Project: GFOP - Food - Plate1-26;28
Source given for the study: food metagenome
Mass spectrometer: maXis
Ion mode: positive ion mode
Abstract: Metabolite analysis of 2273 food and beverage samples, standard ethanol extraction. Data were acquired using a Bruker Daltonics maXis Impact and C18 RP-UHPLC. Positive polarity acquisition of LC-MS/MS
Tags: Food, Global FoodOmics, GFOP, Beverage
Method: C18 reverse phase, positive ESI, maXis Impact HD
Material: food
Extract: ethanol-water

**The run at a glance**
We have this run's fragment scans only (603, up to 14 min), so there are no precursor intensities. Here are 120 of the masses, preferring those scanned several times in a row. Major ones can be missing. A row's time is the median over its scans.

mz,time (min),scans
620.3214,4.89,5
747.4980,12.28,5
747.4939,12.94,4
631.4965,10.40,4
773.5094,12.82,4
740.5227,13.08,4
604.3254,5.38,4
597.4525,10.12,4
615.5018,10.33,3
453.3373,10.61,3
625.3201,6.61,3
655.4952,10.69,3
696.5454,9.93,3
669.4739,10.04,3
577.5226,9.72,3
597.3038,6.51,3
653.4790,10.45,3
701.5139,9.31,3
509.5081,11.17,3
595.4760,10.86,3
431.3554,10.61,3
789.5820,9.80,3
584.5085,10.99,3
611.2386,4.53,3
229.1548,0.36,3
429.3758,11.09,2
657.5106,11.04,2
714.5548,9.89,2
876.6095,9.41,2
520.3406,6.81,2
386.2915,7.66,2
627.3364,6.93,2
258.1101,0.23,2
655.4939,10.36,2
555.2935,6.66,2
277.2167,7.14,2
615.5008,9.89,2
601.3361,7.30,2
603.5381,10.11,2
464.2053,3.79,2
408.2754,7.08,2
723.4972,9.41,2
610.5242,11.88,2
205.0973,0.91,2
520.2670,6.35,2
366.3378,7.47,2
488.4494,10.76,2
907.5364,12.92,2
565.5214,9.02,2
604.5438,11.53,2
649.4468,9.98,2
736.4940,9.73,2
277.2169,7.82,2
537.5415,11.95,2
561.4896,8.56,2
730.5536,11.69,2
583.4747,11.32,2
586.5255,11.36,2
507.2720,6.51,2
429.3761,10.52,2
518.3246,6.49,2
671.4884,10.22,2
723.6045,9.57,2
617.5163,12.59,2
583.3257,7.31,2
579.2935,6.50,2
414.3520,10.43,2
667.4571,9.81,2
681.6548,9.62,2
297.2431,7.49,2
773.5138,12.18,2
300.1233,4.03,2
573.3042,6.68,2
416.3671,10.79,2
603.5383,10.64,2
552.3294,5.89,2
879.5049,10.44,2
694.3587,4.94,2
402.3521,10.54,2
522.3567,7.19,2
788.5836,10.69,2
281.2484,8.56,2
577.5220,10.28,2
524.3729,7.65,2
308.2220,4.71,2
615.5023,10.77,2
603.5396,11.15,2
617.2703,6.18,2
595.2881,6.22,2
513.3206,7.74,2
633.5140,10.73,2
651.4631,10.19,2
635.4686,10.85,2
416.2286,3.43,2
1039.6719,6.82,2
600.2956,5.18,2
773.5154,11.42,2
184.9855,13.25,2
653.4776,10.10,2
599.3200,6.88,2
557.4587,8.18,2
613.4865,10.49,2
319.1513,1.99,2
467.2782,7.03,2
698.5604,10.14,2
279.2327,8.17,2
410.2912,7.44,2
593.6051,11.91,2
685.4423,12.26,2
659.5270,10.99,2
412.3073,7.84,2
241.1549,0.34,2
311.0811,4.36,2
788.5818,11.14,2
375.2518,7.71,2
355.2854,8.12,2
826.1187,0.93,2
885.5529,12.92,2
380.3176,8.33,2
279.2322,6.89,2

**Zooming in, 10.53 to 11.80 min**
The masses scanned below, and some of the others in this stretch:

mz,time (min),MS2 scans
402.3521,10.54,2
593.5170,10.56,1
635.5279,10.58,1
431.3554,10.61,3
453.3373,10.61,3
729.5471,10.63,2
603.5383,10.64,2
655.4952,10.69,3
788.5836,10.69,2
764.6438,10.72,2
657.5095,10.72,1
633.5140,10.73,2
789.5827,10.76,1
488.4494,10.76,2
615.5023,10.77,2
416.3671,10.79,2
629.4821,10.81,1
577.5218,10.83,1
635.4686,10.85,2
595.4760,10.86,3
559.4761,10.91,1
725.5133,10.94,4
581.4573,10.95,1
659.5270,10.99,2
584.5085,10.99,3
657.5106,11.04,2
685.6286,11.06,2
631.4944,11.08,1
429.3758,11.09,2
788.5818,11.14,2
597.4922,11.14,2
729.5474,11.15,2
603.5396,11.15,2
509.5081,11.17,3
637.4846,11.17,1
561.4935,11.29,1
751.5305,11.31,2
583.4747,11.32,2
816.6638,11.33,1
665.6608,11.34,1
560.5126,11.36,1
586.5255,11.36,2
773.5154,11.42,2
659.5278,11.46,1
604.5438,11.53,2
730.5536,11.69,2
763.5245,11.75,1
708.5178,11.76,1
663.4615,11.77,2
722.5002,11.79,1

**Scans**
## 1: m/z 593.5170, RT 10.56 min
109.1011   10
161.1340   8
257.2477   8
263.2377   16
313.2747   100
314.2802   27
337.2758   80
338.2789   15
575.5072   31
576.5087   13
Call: Ion formula probably C37H69O5+.
Assigned peaks: m/z 109.1011 C8H13+ | m/z 161.1340 C12H17+ | m/z 257.2477 C16H33O2+ | m/z 263.2377 C18H31O+ | m/z 313.2747 C19H37O3+ | m/z 337.2758 C21H37O3+ | m/z 575.5072 C37H67O4+

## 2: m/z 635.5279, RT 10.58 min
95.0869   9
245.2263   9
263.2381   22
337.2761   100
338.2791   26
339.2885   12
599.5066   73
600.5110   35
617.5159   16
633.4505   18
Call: Ion formula probably C39H71O6+.
Assigned peaks: m/z 95.0869 C7H11+ | m/z 245.2263 C18H29+ | m/z 263.2381 C18H31O+ | m/z 337.2761 C21H37O3+ | m/z 599.5066 C39H67O4+ | m/z 617.5159 C39H69O5+

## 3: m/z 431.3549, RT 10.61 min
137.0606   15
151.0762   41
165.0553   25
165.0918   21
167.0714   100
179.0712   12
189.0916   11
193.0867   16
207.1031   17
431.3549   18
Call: Ion formula probably C28H47O3+. This scan alone may not settle the call. (p = 0.70).
Assigned peaks: m/z 137.0606 C8H9O2+ | m/z 151.0762 C9H11O2+ | m/z 165.0553 C9H9O3+ | m/z 165.0918 C10H13O2+ | m/z 167.0714 C9H11O3+ | m/z 179.0712 C10H11O3+ | m/z 189.0916 C12H13O2+ | m/z 193.0867 C11H13O3+ | m/z 207.1031 C12H15O3+ | m/z 431.3549 C28H47O3+ (precursor)
Candidates for C28H46O3 [M+H]+, with the chance of each: CC1=C(C)C2=C(CCC(C)(CCCC(C)CCCC(C)CCCC(C)C)O2)C(=O)C1=O, p=0.07 | CC(=CCC1=C(O)C(C)=C(C)C(=O)C1=O)CCCC(C)CCCC(C)CCCC(C)C, p=0.04 | Cc1c(O)cc2c(c1C)OC(C)(CCCC(C)CCCC(C)CCCC(C)C)CC2=O, p=0.03 | none of these, p=0.86

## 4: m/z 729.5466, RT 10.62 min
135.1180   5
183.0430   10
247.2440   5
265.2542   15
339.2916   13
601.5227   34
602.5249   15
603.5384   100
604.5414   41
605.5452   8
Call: Tentatively CCCCCC=CCC=CCCCCCCCC(=O)OC(COC(=O)CCCCCCCCCCCCCCCCC)COP(=O)(O)OCC or a related isomer (C41H77O8P, [M+H]+). (p = 0.63).
Assigned peaks: m/z 135.1180 C10H15+ | m/z 183.0430 C5H12O5P+ | m/z 247.2440 C18H31+ | m/z 265.2542 C18H33O+ | m/z 339.2916 C21H39O3+ | m/z 601.5227 C39H69O4+ | m/z 603.5384 C39H71O4+

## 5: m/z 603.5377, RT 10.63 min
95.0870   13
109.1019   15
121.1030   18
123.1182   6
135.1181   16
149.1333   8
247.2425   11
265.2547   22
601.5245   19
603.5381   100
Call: Ion formula probably C39H71O4+. This spectrum alone may not be enough to confirm it. (p = 0.51).
Assigned peaks: m/z 95.0870 C7H11+ | m/z 109.1019 C8H13+ | m/z 123.1182 C9H15+ | m/z 135.1181 C10H15+ | m/z 149.1333 C11H17+ | m/z 247.2425 C18H31+ | m/z 265.2547 C18H33O+ | m/z 603.5381 C39H71O4+ (precursor)

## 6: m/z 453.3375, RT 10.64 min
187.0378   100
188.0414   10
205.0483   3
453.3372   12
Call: Ion formula probably C28H46NaO3+. (p = 0.58).
Assigned peaks: m/z 187.0378 C9H8NaO3+ | m/z 453.3372 C28H46NaO3+ (precursor)
Candidates for C28H46O3 [M+Na]+, with the chance of each: Cc1c(O)cc2c(c1C=O)OC(C)(CCCC(C)CCCC(C)CCCC(C)C)CC2, p=0.11 | Cc1cc(O)c(C=O)c2c1OC(C)(CCCC(C)CCCC(C)CCCC(C)C)CC2, p=0.10 | CC(=O)c1c(O)ccc2c1OC(C)(CCCC(C)CCCC(C)CCCC(C)C)CC2, p=0.06 | CC(=O)c1cc2c(cc1O)OC(C)(CCCC(C)CCCC(C)CCCC(C)C)CC2, p=0.04 | none of these, p=0.69

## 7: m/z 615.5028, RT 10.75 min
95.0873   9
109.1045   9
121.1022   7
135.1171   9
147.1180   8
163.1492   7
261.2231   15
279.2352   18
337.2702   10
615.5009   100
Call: Ion formula probably C39H67O5+. This scan alone may not settle the call.

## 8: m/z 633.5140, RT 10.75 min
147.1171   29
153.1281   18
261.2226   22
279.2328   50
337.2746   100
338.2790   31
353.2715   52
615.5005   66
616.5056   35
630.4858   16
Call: Ion formula probably C39H69O6+.
Assigned peaks: m/z 147.1171 C11H15+ | m/z 153.1281 C10H17O+ | m/z 261.2226 C18H29O+ | m/z 279.2328 C18H31O2+ | m/z 337.2746 C21H37O3+ | m/z 353.2715 C21H37O4+ | m/z 615.5005 C39H67O5+ | m/z 616.5056 C39H68O5+•

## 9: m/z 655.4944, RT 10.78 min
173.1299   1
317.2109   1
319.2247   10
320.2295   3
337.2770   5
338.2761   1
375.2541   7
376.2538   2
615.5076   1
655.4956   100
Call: C39H68NaO6+; most likely C39H68O6 as [M+Na]+. No structure assigned. (p = 0.77).
Assigned peaks: m/z 319.2247 C18H32NaO3+ | m/z 337.2770 C21H37O3+ | m/z 655.4956 C39H68NaO6+ (precursor)

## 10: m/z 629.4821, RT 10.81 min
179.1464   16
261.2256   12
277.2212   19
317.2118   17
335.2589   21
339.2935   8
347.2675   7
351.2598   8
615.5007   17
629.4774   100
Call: No confident match or formula.

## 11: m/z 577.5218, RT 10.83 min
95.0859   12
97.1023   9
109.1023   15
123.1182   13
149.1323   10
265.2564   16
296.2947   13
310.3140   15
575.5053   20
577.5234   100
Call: Ion formula probably C37H69O4+. This scan alone may not settle the call.

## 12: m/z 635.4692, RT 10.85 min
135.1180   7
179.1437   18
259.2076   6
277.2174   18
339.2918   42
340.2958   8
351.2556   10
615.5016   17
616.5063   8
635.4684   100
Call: Ion formula probably C39H64NaO5+.
Assigned peaks: m/z 135.1180 C10H15+ | m/z 179.1437 C12H19O+ | m/z 259.2076 C18H27O+ | m/z 277.2174 C18H29O2+ | m/z 339.2918 C21H39O3+ | m/z 351.2556 C21H35O4+ | m/z 635.4684 C39H64NaO5+ (precursor)

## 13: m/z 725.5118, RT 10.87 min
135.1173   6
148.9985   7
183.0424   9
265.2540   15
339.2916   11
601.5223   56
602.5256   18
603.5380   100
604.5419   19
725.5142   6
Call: C41H74O8P+; most likely C41H73O8P as [M+H]+. No structure assigned. This scan alone may not settle the call. (p = 0.86).
Assigned peaks: m/z 135.1173 C10H15+ | m/z 183.0424 C5H12O5P+ | m/z 265.2540 C18H33O+ | m/z 339.2916 C21H39O3+ | m/z 601.5223 C39H69O4+ | m/z 603.5380 C39H71O4+ | m/z 725.5142 C41H74O8P+ (precursor)

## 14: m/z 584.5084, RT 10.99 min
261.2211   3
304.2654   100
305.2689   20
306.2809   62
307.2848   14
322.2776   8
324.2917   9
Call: C38H66NO3+; most likely C38H65NO3 as [M+H]+. No structure assigned. (p = 0.83). Likely class: Fatty Acyls.
Assigned peaks: m/z 304.2654 C20H34NO+ | m/z 306.2809 C20H36NO+ | m/z 322.2776 C20H36NO2+ | m/z 324.2917 C20H38NO2+
Candidates for C38H65NO3 [M+H]+, with the chance of each: CCC=CCC=CCC=CCCCCCCCC(=O)NCCOC(=O)CCCCCCCC=CCC=CCCCCC (in silico), p=0.11 | none of these, p=0.89

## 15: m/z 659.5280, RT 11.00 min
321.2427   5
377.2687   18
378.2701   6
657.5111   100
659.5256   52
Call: Ion formula C39H72NaO6+; adduct and structure open.

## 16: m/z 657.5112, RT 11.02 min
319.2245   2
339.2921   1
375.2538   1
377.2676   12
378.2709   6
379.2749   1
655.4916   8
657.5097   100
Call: Ion formula probably C39H70NaO6+.
Assigned peaks: m/z 319.2245 C18H32NaO3+ | m/z 339.2921 C21H39O3+ | m/z 377.2676 C21H38NaO4+ | m/z 657.5097 C39H70NaO6+ (precursor)

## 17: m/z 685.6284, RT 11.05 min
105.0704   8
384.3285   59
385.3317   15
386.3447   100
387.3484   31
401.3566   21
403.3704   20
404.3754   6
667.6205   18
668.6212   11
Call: Ion formula probably C44H81N2O3+. (p = 0.59).
Assigned peaks: m/z 105.0704 C8H9+ | m/z 384.3285 C26H42NO+ | m/z 386.3447 C26H44NO+ | m/z 401.3566 C26H45N2O+ | m/z 403.3704 C26H47N2O+ | m/z 667.6205 C44H79N2O2+ | m/z 668.6212 C44H80N2O2+•
Candidates for C44H80N2O3 [M+H]+, with the chance of each: CCCCCCCCCCCCCCCCCC(=O)NCc1cccc(CNC(=O)CCCCCCCCCCC(O)CCCCCC)c1, p=0.26 | none of these, p=0.74

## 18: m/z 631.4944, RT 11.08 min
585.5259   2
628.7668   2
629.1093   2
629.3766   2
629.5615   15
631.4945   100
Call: Ion formula probably C37H68NaO6+. This scan alone may not settle the call.

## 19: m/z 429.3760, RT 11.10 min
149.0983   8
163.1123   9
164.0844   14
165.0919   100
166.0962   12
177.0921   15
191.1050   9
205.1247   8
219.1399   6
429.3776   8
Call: C29H49O2+; most likely C29H48O2 as [M+H]+. No structure assigned. (p = 0.73). Likely class: Prenol lipids.
Assigned peaks: m/z 163.1123 C11H15O+ | m/z 164.0844 C10H12O2+• | m/z 165.0919 C10H13O2+ | m/z 177.0921 C11H13O2+ | m/z 205.1247 C13H17O2+ | m/z 219.1399 C14H19O2+ | m/z 429.3776 C29H49O2+ (precursor)

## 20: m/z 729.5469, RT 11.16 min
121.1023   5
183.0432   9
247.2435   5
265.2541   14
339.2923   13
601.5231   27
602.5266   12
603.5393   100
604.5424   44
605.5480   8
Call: Tentatively CCCCCC=CCC=CCCCCCCCC(=O)OC(COC(=O)CCCCCCCCCCCCCCCCC)COP(=O)(O)OCC or a related isomer (C41H77O8P, [M+H]+). (p = 0.62).
Assigned peaks: m/z 121.1023 C9H13+ | m/z 183.0432 C5H12O5P+ | m/z 247.2435 C18H31+ | m/z 265.2541 C18H33O+ | m/z 339.2923 C21H39O3+ | m/z 601.5231 C39H69O4+ | m/z 603.5393 C39H71O4+

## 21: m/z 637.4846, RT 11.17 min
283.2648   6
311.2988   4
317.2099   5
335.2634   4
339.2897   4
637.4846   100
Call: Ion formula probably C39H66NaO5+. This scan alone may not settle the call. (p = 0.72).
Assigned peaks: m/z 283.2648 C18H35O2+ | m/z 317.2099 C18H30NaO3+ | m/z 637.4846 C39H66NaO5+ (precursor)

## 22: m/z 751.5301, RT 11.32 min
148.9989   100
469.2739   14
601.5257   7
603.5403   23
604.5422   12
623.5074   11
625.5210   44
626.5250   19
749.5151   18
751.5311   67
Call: C41H77NaO8P+; most likely C41H77O8P as [M+Na]+. No structure assigned. (p = 0.99). Likely class: Glycerophospholipids.
Assigned peaks: m/z 148.9989 C2H7NaO4P+ | m/z 601.5257 C39H69O4+ | m/z 603.5403 C39H71O4+ | m/z 751.5311 C41H77NaO8P+ (precursor)

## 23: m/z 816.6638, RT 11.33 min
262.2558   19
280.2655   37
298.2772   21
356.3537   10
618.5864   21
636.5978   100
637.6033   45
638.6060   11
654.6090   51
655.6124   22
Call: Tentatively the lipid HexCer 40:1;O4 (C46H89NO10, [M+H]+). This scan alone may not settle the call. (p = 0.54).
Assigned peaks: m/z 262.2558 C18H32N+ | m/z 280.2655 C18H34NO+ | m/z 298.2772 C18H36NO2+ | m/z 356.3537 C22H46NO2+ | m/z 618.5864 C40H76NO3+ | m/z 636.5978 C40H78NO4+ | m/z 654.6090 C40H80NO5+

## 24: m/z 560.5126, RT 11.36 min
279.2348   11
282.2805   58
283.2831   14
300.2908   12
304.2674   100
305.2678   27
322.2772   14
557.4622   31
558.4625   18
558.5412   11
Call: Unknown.

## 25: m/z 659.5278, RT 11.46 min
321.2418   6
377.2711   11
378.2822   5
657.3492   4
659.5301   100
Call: Ion formula probably C39H72NaO6+. This scan alone may not settle the call. (p = 0.53).
Assigned peaks: m/z 321.2418 C18H34NaO3+ | m/z 377.2711 C23H37O4+ | m/z 659.5301 C39H72NaO6+ (precursor)

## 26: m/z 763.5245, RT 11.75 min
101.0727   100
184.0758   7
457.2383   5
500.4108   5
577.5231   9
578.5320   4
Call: Ion formula probably C42H77NaO8P+. This ion alone may not settle the call.

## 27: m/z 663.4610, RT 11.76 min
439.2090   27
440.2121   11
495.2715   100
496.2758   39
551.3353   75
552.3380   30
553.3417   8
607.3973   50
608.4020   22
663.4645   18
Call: [M+H]+ of C42H63O4P, probably Tris(2,4-di-tert-butylphenyl)phosphate, CC(C)(C)c1ccc(OP(=O)(Oc2ccc(C(C)(C)C)cc2C(C)(C)C)Oc2ccc(C(C)(C)C)cc2C(C)(C)C)c(C(C)(C)C)c1. (p = 0.84).
Assigned peaks: m/z 495.2715 C30H40O4P+ | m/z 607.3973 C38H56O4P+ | m/z 663.4645 C42H64O4P+ (precursor)
Candidates for C42H63O4P [M+H]+, with the chance of each: Tris(2,4-di-tert-butylphenyl)phosphate, CC(C)(C)c1ccc(OP(=O)(Oc2ccc(C(C)(C)C)cc2C(C)(C)C)Oc2ccc(C(C)(C)C)cc2C(C)(C)C)c(C(C)(C)C)c1, p=0.84 | none of these, p=0.16

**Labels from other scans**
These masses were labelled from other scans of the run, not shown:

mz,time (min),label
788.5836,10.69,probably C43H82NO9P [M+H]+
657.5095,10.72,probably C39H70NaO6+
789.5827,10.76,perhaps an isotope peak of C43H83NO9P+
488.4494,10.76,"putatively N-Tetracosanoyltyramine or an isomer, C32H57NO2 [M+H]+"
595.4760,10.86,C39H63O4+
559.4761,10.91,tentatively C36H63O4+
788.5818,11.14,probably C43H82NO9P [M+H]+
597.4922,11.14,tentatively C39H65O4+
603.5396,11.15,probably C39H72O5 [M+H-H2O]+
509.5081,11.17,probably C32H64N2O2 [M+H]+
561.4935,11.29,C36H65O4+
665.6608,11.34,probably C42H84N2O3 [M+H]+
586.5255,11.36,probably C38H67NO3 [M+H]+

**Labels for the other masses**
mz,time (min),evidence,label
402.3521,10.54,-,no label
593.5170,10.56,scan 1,tentatively C37H69O5+
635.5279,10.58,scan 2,tentatively C39H71O6+
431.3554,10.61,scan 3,tentatively C28H47O3+
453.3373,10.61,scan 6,tentatively C28H46NaO3+
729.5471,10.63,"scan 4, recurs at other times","tentatively CCCCCC=CCC=CCCCCCCCC(=O)OC(COC(=O)CCCCCCCCCCCCCCCCC)COP(=O)(O)OCC or an isomer, C41H77O8P [M+H]+ (perhaps background, or a peak's tail)"
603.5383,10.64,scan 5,tentatively C39H71O4+
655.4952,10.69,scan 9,probably C39H68O6 [M+Na]+
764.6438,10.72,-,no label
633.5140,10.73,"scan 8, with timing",probably [M+H]+ of the molecule that gives 655.4952 (C39H68O6)
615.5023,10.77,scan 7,tentatively C39H67O5+
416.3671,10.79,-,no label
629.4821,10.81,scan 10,no label
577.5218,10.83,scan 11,tentatively C37H69O4+
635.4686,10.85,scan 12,tentatively C39H64NaO5+
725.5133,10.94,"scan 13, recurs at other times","probably C41H73O8P [M+H]+ (perhaps background, or a peak's tail)"
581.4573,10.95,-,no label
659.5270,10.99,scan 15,probably C39H72NaO6+
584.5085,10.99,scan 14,probably C38H65NO3 [M+H]+
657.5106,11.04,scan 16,tentatively C39H70NaO6+
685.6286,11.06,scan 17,tentatively C44H81N2O3+
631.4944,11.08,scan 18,tentatively C37H68NaO6+
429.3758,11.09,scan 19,probably C29H48O2 [M+H]+
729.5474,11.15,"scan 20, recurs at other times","tentatively CCCCCC=CCC=CCCCCCCCC(=O)OC(COC(=O)CCCCCCCCCCCCCCCCC)COP(=O)(O)OCC or an isomer, C41H77O8P [M+H]+ (perhaps background, or a peak's tail)"
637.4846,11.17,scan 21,tentatively C39H66NaO5+
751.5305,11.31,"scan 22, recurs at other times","probably C41H77O8P [M+Na]+ (perhaps background, or a peak's tail)"
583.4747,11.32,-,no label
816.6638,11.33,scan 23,"tentatively HexCer 40:1;O4, C46H89NO10 [M+H]+"
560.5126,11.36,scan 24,no label
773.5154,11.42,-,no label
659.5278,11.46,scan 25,tentatively C39H72NaO6+
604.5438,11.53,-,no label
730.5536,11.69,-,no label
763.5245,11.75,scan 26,tentatively C42H77NaO8P+
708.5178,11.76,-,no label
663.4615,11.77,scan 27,"likely Tris(2,4-di-tert-butylphenyl)phosphate, C42H63O4P [M+H]+, usually a lab contaminant"
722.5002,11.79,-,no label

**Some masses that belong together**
- At 10.69 min, 2 masses probably come from one molecule, C39H68O6: 655.4952 [M+Na]+ and 633.5140 [M+H]+.